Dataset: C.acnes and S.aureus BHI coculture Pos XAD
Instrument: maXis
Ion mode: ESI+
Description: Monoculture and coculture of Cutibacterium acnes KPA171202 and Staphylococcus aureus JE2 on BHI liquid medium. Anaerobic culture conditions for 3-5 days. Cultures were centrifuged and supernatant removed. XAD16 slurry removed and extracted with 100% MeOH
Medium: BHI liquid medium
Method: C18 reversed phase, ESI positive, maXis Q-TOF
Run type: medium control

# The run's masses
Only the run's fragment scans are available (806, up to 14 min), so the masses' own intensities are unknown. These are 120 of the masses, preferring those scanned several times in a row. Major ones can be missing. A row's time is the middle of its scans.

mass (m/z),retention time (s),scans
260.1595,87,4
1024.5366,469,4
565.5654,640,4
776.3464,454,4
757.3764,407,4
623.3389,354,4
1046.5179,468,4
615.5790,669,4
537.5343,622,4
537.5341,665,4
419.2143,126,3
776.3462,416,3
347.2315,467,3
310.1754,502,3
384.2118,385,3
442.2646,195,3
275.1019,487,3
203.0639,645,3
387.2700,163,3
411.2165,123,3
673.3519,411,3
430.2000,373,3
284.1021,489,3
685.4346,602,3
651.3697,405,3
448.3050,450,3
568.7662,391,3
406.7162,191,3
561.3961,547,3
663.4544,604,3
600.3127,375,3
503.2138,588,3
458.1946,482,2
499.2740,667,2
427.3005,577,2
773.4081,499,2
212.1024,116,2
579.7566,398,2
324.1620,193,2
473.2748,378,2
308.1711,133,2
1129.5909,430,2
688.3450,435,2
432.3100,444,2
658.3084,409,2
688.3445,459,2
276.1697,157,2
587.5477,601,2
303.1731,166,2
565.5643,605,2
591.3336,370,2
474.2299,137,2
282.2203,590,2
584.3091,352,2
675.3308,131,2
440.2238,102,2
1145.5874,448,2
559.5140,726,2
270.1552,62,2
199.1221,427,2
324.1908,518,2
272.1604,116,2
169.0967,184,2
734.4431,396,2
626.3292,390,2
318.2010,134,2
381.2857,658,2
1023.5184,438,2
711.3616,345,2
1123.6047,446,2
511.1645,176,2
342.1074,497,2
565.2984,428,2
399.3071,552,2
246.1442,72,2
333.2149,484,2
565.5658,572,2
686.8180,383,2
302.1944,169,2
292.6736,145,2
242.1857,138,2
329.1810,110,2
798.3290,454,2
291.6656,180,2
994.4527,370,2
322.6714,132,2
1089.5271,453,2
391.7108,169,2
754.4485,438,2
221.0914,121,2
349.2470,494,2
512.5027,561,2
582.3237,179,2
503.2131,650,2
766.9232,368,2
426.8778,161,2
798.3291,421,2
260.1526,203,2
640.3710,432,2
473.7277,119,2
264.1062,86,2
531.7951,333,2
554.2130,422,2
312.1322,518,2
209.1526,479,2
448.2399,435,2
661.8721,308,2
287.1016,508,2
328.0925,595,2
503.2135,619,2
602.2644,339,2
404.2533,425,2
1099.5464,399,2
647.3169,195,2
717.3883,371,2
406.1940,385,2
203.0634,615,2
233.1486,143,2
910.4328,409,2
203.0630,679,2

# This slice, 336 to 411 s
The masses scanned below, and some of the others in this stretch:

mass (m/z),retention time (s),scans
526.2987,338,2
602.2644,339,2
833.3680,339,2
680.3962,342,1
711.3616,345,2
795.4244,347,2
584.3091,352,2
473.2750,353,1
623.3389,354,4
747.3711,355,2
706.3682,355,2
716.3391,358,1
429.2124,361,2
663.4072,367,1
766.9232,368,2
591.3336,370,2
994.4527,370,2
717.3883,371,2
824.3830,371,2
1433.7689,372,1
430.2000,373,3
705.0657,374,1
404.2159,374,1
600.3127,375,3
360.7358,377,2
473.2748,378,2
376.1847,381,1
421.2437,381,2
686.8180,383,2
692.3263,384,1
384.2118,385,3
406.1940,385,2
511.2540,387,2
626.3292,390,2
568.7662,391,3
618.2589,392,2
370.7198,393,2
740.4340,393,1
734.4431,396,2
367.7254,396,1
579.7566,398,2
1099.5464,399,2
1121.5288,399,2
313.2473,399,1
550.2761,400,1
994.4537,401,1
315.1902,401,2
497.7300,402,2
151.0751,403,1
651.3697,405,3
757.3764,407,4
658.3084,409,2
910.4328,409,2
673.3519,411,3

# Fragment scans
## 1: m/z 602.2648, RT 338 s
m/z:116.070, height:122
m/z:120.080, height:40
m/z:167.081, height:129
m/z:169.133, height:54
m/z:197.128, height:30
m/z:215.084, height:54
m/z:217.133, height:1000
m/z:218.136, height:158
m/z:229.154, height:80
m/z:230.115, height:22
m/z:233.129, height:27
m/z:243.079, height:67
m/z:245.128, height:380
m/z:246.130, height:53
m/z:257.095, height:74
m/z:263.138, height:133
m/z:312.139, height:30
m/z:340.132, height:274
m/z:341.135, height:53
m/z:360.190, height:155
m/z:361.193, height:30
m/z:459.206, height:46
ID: Likely formula C29H39N5O7S ([M+H]+, ion C29H40N5O7S+). Confidence 0.97.
Annotated peaks: 116.070: C5H10NO2+; 167.081: C8H11N2O2+; 169.133: C9H17N2O+; 217.133: C13H17N2O+; 229.154: C11H21N2O3+; 245.128: C14H17N2O2+; 263.138: C14H19N2O3+; 340.132: C15H22N3O4S+
Ranked candidates for C29H39N5O7S [M+H]+: 22% CSCCC(NC(=O)C1CCC(=O)N1)C(=O)N1CCCC1C(=O)NC(Cc1ccccc1)C(=O)N1CCCC1C(=O)O (in silico); 78% none of these

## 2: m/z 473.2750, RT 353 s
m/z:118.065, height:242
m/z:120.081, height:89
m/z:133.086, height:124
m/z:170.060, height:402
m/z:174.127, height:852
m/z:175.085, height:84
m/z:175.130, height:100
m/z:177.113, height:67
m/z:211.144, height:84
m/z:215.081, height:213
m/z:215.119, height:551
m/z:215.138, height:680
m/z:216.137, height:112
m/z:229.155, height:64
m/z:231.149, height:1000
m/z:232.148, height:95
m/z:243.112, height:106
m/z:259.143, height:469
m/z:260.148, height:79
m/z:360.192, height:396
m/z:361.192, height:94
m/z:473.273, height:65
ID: Tentative composition C25H37N4O5+. Confidence 0.71.
Annotated peaks: 118.065: C8H8N+; 170.060: C11H8NO+; 174.127: C12H16N+; 175.085: C10H11N2O+; 211.144: C11H19N2O2+; 215.081: C12H11N2O2+; 215.138: C10H19N2O3+; 216.137: C14H18NO+; 229.155: C11H21N2O3+; 231.149: C14H19N2O+; 243.112: C14H15N2O2+; 259.143: C15H19N2O2+; 360.192: C19H26N3O4+; 473.273: C25H37N4O5+ precursor

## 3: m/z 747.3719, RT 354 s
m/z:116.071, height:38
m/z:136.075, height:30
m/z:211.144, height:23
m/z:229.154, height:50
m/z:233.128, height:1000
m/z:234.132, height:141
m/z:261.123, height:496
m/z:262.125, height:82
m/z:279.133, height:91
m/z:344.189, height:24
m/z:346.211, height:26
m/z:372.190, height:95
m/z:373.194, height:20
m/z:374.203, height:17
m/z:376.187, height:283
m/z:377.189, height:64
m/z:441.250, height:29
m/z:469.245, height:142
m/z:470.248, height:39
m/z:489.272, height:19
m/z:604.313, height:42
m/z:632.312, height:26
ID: Likely formula C39H50N6O9 ([M+H]+, ion C39H51N6O9+). Confidence 0.96. Likely class: Polypeptides.
Annotated peaks: 229.154: C11H21N2O3+; 233.128: C13H17N2O2+; 261.123: C14H17N2O3+; 372.190: C20H26N3O4+

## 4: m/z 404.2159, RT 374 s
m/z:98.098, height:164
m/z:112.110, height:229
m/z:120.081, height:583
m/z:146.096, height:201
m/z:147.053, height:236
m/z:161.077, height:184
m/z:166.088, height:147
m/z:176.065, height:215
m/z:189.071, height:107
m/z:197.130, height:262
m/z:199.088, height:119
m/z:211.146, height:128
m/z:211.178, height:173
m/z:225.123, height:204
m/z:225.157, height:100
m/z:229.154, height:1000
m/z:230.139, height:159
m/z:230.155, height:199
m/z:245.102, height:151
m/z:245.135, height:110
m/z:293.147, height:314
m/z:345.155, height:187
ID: Small ions: 146.096 C10H12N+. No formula scored well. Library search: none.

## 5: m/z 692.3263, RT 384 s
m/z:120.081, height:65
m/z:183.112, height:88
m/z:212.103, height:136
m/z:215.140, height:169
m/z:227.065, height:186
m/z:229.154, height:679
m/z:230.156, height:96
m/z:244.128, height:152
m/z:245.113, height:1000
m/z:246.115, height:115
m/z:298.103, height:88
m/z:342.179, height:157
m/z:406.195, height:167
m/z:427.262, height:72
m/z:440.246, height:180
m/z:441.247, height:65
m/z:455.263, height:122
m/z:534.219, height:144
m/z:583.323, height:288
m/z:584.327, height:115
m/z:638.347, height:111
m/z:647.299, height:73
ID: No formula scored well. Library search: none.

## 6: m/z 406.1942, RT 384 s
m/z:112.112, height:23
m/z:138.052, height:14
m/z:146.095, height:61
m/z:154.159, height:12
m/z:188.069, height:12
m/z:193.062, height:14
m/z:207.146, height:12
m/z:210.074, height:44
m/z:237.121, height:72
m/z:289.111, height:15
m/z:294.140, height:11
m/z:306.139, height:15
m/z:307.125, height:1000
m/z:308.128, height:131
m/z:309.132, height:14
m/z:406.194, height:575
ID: Likely formula C18H29N3O6 ([M+Na]+, ion C18H29N3NaO6+). Confidence 0.99.
Annotated peaks: 146.095: C10H12N+; 210.074: C8H13NNaO4+; 307.125: C13H20N2NaO5+ (C5H9NO lost); 406.194: C18H29N3NaO6+ precursor

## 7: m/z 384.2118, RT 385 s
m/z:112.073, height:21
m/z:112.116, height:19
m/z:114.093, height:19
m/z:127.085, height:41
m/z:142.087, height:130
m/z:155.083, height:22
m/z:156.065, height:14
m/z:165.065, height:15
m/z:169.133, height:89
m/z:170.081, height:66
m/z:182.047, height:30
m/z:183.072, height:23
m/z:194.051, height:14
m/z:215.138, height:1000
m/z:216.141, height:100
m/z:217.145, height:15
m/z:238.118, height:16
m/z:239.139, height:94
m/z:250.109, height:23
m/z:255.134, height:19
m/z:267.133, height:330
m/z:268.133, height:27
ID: Appears at about the same time as scan 6, and together they fit one molecule, C18H29N3O6, as [M+Na]+ there and [M+H]+ here. That would make the ion C18H30N3O6+.
Annotated peaks: 127.085: C6H11N2O+; 142.087: C7H12NO2+; 169.133: C9H17N2O+; 170.081: C8H12NO3+; 215.138: C10H19N2O3+; 239.139: C12H19N2O3+; 267.133: C13H19N2O4+

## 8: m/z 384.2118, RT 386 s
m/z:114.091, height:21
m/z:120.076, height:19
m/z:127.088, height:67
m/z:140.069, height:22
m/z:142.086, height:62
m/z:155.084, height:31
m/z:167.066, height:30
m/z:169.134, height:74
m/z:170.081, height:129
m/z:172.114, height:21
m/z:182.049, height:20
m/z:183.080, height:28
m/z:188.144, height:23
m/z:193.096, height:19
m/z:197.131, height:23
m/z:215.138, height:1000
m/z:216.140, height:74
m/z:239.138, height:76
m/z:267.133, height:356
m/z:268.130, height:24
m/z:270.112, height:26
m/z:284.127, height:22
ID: Elutes with scan 6, and together they fit one molecule, C18H29N3O6, as [M+Na]+ there and [M+H]+ here. The ion is then C18H30N3O6+.
Annotated peaks: 142.086: C7H12NO2+; 169.134: C9H17N2O+; 170.081: C8H12NO3+; 215.138: C10H19N2O3+; 239.138: C12H19N2O3+; 267.133: C13H19N2O4+

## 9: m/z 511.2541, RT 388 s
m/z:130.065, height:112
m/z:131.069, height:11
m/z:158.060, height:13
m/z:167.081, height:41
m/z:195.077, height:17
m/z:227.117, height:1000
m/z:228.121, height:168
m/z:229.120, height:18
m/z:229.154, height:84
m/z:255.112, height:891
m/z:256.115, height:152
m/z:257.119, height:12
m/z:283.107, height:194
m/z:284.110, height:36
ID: Likely formula C27H34N4O6 ([M+H]+, ion C27H35N4O6+). Confidence 0.95.
Annotated peaks: 130.065: C9H8N+; 167.081: C8H11N2O2+; 227.117: C14H15N2O+; 229.154: C11H21N2O3+; 255.112: C15H15N2O2+; 283.107: C16H15N2O3+

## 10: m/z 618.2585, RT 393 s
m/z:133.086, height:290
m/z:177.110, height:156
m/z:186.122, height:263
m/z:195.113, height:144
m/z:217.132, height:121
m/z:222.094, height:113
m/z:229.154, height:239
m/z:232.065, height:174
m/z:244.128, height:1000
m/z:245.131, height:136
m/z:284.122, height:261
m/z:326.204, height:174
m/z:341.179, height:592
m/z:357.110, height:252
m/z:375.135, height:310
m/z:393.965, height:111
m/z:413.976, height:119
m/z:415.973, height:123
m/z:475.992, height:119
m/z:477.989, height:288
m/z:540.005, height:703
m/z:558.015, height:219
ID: No formula scored well. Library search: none.

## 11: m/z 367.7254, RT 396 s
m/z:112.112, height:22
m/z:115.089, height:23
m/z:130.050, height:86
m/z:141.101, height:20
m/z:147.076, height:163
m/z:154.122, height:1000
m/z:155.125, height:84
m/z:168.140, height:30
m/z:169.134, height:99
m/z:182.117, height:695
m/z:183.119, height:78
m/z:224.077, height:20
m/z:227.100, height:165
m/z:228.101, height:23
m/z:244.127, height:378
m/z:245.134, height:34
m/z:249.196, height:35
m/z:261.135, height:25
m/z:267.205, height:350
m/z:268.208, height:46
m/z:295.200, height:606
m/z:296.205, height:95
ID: Small ions: 130.050 C5H8NO3+. No formula scored well. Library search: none.

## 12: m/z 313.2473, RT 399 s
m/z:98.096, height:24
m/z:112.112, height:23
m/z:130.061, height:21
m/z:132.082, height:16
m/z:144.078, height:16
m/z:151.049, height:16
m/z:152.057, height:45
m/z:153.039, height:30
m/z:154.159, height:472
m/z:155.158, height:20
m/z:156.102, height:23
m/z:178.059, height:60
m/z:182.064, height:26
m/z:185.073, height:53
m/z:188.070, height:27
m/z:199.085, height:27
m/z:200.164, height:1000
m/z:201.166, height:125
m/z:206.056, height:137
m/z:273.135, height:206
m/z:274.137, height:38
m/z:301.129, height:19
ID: Likely formula C17H32N2O3 ([M+H]+, ion C17H33N2O3+). Confidence 0.84. Likely class: Carboxylic acids and derivatives.
Annotated peaks: 154.159: C10H20N+; 200.164: C11H22NO2+

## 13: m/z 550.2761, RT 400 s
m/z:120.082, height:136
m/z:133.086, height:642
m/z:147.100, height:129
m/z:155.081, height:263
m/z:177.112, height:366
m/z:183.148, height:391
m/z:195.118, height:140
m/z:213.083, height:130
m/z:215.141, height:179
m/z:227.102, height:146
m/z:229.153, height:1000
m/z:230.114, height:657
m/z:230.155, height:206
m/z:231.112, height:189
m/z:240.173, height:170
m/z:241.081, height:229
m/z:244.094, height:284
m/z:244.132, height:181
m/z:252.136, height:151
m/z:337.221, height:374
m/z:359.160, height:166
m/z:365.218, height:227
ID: Small ions: 133.086 C6H13O3+. Often a marker: 133.086 (polyethylene glycol unit); isomers are possible. No formula scored well. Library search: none.

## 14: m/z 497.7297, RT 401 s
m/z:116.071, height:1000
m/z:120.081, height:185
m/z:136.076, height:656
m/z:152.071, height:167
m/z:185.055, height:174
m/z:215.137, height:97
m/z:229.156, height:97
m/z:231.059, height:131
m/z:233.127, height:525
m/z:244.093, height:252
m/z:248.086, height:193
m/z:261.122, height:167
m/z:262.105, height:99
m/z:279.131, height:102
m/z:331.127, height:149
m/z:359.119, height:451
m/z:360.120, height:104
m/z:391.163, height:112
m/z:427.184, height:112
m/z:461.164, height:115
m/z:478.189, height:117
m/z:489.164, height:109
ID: Small ions: 152.071 C8H10NO2+, 136.076 C8H10NO+, 116.071 C5H10NO2+. Often a marker: 136.076 (tyrosine immonium); isomers are possible. No formula scored well. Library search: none.

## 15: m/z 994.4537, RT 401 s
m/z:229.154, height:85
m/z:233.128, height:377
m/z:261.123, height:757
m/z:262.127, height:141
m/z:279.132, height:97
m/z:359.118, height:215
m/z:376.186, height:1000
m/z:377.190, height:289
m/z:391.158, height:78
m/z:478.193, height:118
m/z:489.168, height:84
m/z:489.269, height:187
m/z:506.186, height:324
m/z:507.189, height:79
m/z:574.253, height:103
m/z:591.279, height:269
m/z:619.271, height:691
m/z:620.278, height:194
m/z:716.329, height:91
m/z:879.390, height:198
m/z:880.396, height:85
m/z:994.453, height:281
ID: Tentative composition C47H64N9O15+. Confidence 0.61.
Annotated peaks: 229.154: C11H21N2O3+; 233.128: C13H17N2O2+; 261.123: C14H17N2O3+; 279.132: C14H19N2O4+; 994.453: C47H64N9O15+ precursor

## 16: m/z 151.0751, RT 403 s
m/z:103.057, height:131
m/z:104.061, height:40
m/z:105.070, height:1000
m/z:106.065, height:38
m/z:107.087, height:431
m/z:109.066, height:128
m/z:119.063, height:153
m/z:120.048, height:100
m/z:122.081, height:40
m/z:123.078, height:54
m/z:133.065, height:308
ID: Tentative composition C9H11O2+. The call may need more than this one scan. Confidence 0.73.
Annotated peaks: 105.070: C8H9+ (CH2O2 lost); 133.065: C9H9O+ (H2O lost)

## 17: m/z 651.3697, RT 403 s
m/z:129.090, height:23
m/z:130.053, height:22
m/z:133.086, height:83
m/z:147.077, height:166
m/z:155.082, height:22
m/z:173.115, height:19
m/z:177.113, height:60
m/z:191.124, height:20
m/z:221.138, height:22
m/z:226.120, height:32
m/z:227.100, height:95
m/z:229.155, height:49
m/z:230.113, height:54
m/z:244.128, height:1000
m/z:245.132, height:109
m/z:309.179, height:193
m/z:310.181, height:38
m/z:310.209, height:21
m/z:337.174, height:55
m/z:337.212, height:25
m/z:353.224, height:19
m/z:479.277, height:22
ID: Composition C31H51N6O9+; not identified further. Confidence 0.95.
Annotated peaks: 147.077: C5H11N2O3+; 230.113: C9H16N3O4+; 244.128: C10H18N3O4+; 309.179: C16H25N2O4+

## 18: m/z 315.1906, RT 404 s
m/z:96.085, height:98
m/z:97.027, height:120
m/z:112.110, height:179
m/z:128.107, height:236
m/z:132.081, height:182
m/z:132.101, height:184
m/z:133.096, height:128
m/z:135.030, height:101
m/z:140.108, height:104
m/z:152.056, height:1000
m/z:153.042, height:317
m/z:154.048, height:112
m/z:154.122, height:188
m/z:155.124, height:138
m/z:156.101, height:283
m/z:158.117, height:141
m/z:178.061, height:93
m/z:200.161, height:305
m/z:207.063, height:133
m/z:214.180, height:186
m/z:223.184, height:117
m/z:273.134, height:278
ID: Tentative composition C15H27N2O5+. Confidence 0.57.
Annotated peaks: 97.027: C5H5O2+; 128.107: C7H14NO+; 132.081: C9H10N+; 132.101: C6H14NO2+; 133.096: C5H13N2O2+; 135.030: C7H5NO2+•; 152.056: C4H10NO5+; 153.042: C7H7NO3+•; 154.122: C9H16NO+; 156.101: C8H14NO2+; 158.117: C8H16NO2+; 214.180: C12H24NO2+

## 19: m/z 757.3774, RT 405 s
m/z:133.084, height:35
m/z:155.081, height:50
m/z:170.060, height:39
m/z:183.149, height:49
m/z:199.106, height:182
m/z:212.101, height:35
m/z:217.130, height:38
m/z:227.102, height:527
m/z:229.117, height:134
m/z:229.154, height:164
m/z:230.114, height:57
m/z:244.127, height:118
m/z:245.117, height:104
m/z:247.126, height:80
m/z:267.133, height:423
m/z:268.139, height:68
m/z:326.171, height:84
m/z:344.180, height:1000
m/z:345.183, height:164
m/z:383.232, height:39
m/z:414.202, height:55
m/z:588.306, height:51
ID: Tentative composition C37H53N6O11+. Confidence 0.78.
Annotated peaks: 155.081: C7H11N2O2+; 183.149: C10H19N2O+; 199.106: C9H15N2O3+; 229.117: C10H17N2O4+; 229.154: C11H21N2O3+; 230.114: C9H16N3O4+; 244.127: C8H16N6O3+•; 245.117: C15H17O3+; 344.180: C15H26N3O6+; 414.202: C22H28N3O5+; 588.306: C34H42N3O6+

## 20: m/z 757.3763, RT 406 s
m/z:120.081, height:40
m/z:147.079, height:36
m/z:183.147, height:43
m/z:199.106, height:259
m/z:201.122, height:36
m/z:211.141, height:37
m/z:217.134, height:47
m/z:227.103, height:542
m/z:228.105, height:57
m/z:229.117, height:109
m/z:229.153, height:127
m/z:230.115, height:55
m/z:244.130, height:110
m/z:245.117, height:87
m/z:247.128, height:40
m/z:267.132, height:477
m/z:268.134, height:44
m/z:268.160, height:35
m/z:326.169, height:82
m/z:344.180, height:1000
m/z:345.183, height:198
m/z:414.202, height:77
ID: Tentative composition C37H53N6O11+. Confidence 0.78.
Annotated peaks: 229.117: C10H17N2O4+; 245.117: C15H17O3+; 267.132: C13H19N2O4+; 344.180: C15H26N3O6+; 414.202: C22H28N3O5+

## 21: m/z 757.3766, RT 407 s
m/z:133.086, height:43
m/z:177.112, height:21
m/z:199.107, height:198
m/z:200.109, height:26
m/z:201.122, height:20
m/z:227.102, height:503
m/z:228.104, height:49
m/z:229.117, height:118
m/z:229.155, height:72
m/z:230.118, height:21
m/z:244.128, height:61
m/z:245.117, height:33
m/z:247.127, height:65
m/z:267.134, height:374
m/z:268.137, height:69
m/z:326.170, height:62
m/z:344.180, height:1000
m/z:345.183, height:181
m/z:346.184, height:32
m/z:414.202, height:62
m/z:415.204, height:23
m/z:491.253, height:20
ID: Tentative composition C37H53N6O11+. Confidence 0.78.
Annotated peaks: 199.107: C9H15N2O3+; 229.155: C11H21N2O3+; 244.128: C10H18N3O4+; 326.170: C15H24N3O5+; 344.180: C15H26N3O6+; 414.202: C22H28N3O5+

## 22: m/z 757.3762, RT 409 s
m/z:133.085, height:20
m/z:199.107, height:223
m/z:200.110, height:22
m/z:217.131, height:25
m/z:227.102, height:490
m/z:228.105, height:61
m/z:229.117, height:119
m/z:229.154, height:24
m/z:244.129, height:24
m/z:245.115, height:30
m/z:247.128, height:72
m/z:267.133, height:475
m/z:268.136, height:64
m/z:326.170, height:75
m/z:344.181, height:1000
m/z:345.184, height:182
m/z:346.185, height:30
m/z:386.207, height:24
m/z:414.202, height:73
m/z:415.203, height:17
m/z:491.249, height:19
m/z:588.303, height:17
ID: Tentative composition C37H53N6O11+. Confidence 0.78.
Annotated peaks: 199.107: C9H15N2O3+; 229.117: C10H17N2O4+; 326.170: C15H24N3O5+; 344.181: C15H26N3O6+; 414.202: C22H28N3O5+

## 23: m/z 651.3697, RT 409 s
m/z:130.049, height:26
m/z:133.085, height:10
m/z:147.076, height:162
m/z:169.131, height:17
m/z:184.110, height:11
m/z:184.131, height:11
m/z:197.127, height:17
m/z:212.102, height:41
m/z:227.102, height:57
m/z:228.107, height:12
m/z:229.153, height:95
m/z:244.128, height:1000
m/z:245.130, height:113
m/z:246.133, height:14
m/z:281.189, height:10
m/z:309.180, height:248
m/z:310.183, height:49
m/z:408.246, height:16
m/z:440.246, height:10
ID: Composition C31H51N6O9+; not identified further. Confidence 0.95.
Annotated peaks: 147.076: C5H11N2O3+; 212.102: C9H14N3O3+; 229.153: C11H21N2O3+; 244.128: C10H18N3O4+

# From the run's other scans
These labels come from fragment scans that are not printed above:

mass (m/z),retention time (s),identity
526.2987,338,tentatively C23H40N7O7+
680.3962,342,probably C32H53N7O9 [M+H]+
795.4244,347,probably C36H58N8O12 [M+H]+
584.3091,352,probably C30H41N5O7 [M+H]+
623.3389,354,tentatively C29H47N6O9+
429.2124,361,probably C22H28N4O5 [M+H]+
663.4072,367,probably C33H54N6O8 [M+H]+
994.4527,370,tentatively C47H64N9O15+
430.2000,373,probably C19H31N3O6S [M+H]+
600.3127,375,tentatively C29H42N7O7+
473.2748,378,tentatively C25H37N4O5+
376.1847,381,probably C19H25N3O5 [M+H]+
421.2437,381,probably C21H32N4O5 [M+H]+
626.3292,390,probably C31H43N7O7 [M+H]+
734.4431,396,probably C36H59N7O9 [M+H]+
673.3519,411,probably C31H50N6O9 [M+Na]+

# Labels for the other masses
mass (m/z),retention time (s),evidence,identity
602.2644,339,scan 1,probably C29H39N5O7S [M+H]+
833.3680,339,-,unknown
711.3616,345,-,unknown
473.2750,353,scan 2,tentatively C25H37N4O5+
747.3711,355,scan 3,probably C39H50N6O9 [M+H]+
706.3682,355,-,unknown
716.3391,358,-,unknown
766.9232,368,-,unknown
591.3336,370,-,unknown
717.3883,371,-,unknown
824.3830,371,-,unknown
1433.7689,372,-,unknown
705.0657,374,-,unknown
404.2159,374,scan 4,unknown
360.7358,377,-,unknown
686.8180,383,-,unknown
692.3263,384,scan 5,unknown
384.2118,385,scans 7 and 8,probably C18H29N3O6 [M+H]+
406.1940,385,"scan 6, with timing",probably [M+Na]+ of the molecule that gives 384.2118 (C18H29N3O6)
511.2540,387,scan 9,probably C27H34N4O6 [M+H]+
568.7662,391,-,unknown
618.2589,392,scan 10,unknown
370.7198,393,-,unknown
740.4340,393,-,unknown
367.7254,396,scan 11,unknown
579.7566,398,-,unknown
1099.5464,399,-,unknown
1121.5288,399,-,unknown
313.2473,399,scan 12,probably C17H32N2O3 [M+H]+
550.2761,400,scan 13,unknown
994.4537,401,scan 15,tentatively C47H64N9O15+
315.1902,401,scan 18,tentatively C15H27N2O5+
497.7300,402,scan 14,unknown
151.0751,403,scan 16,tentatively C9H11O2+
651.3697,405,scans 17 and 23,C31H51N6O9+
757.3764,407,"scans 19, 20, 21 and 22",tentatively C37H53N6O11+
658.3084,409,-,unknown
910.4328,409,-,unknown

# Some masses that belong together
- At 385 s, 2 masses probably come from one molecule, C18H29N3O6: 384.2118 [M+H]+ and 406.1940 [M+Na]+.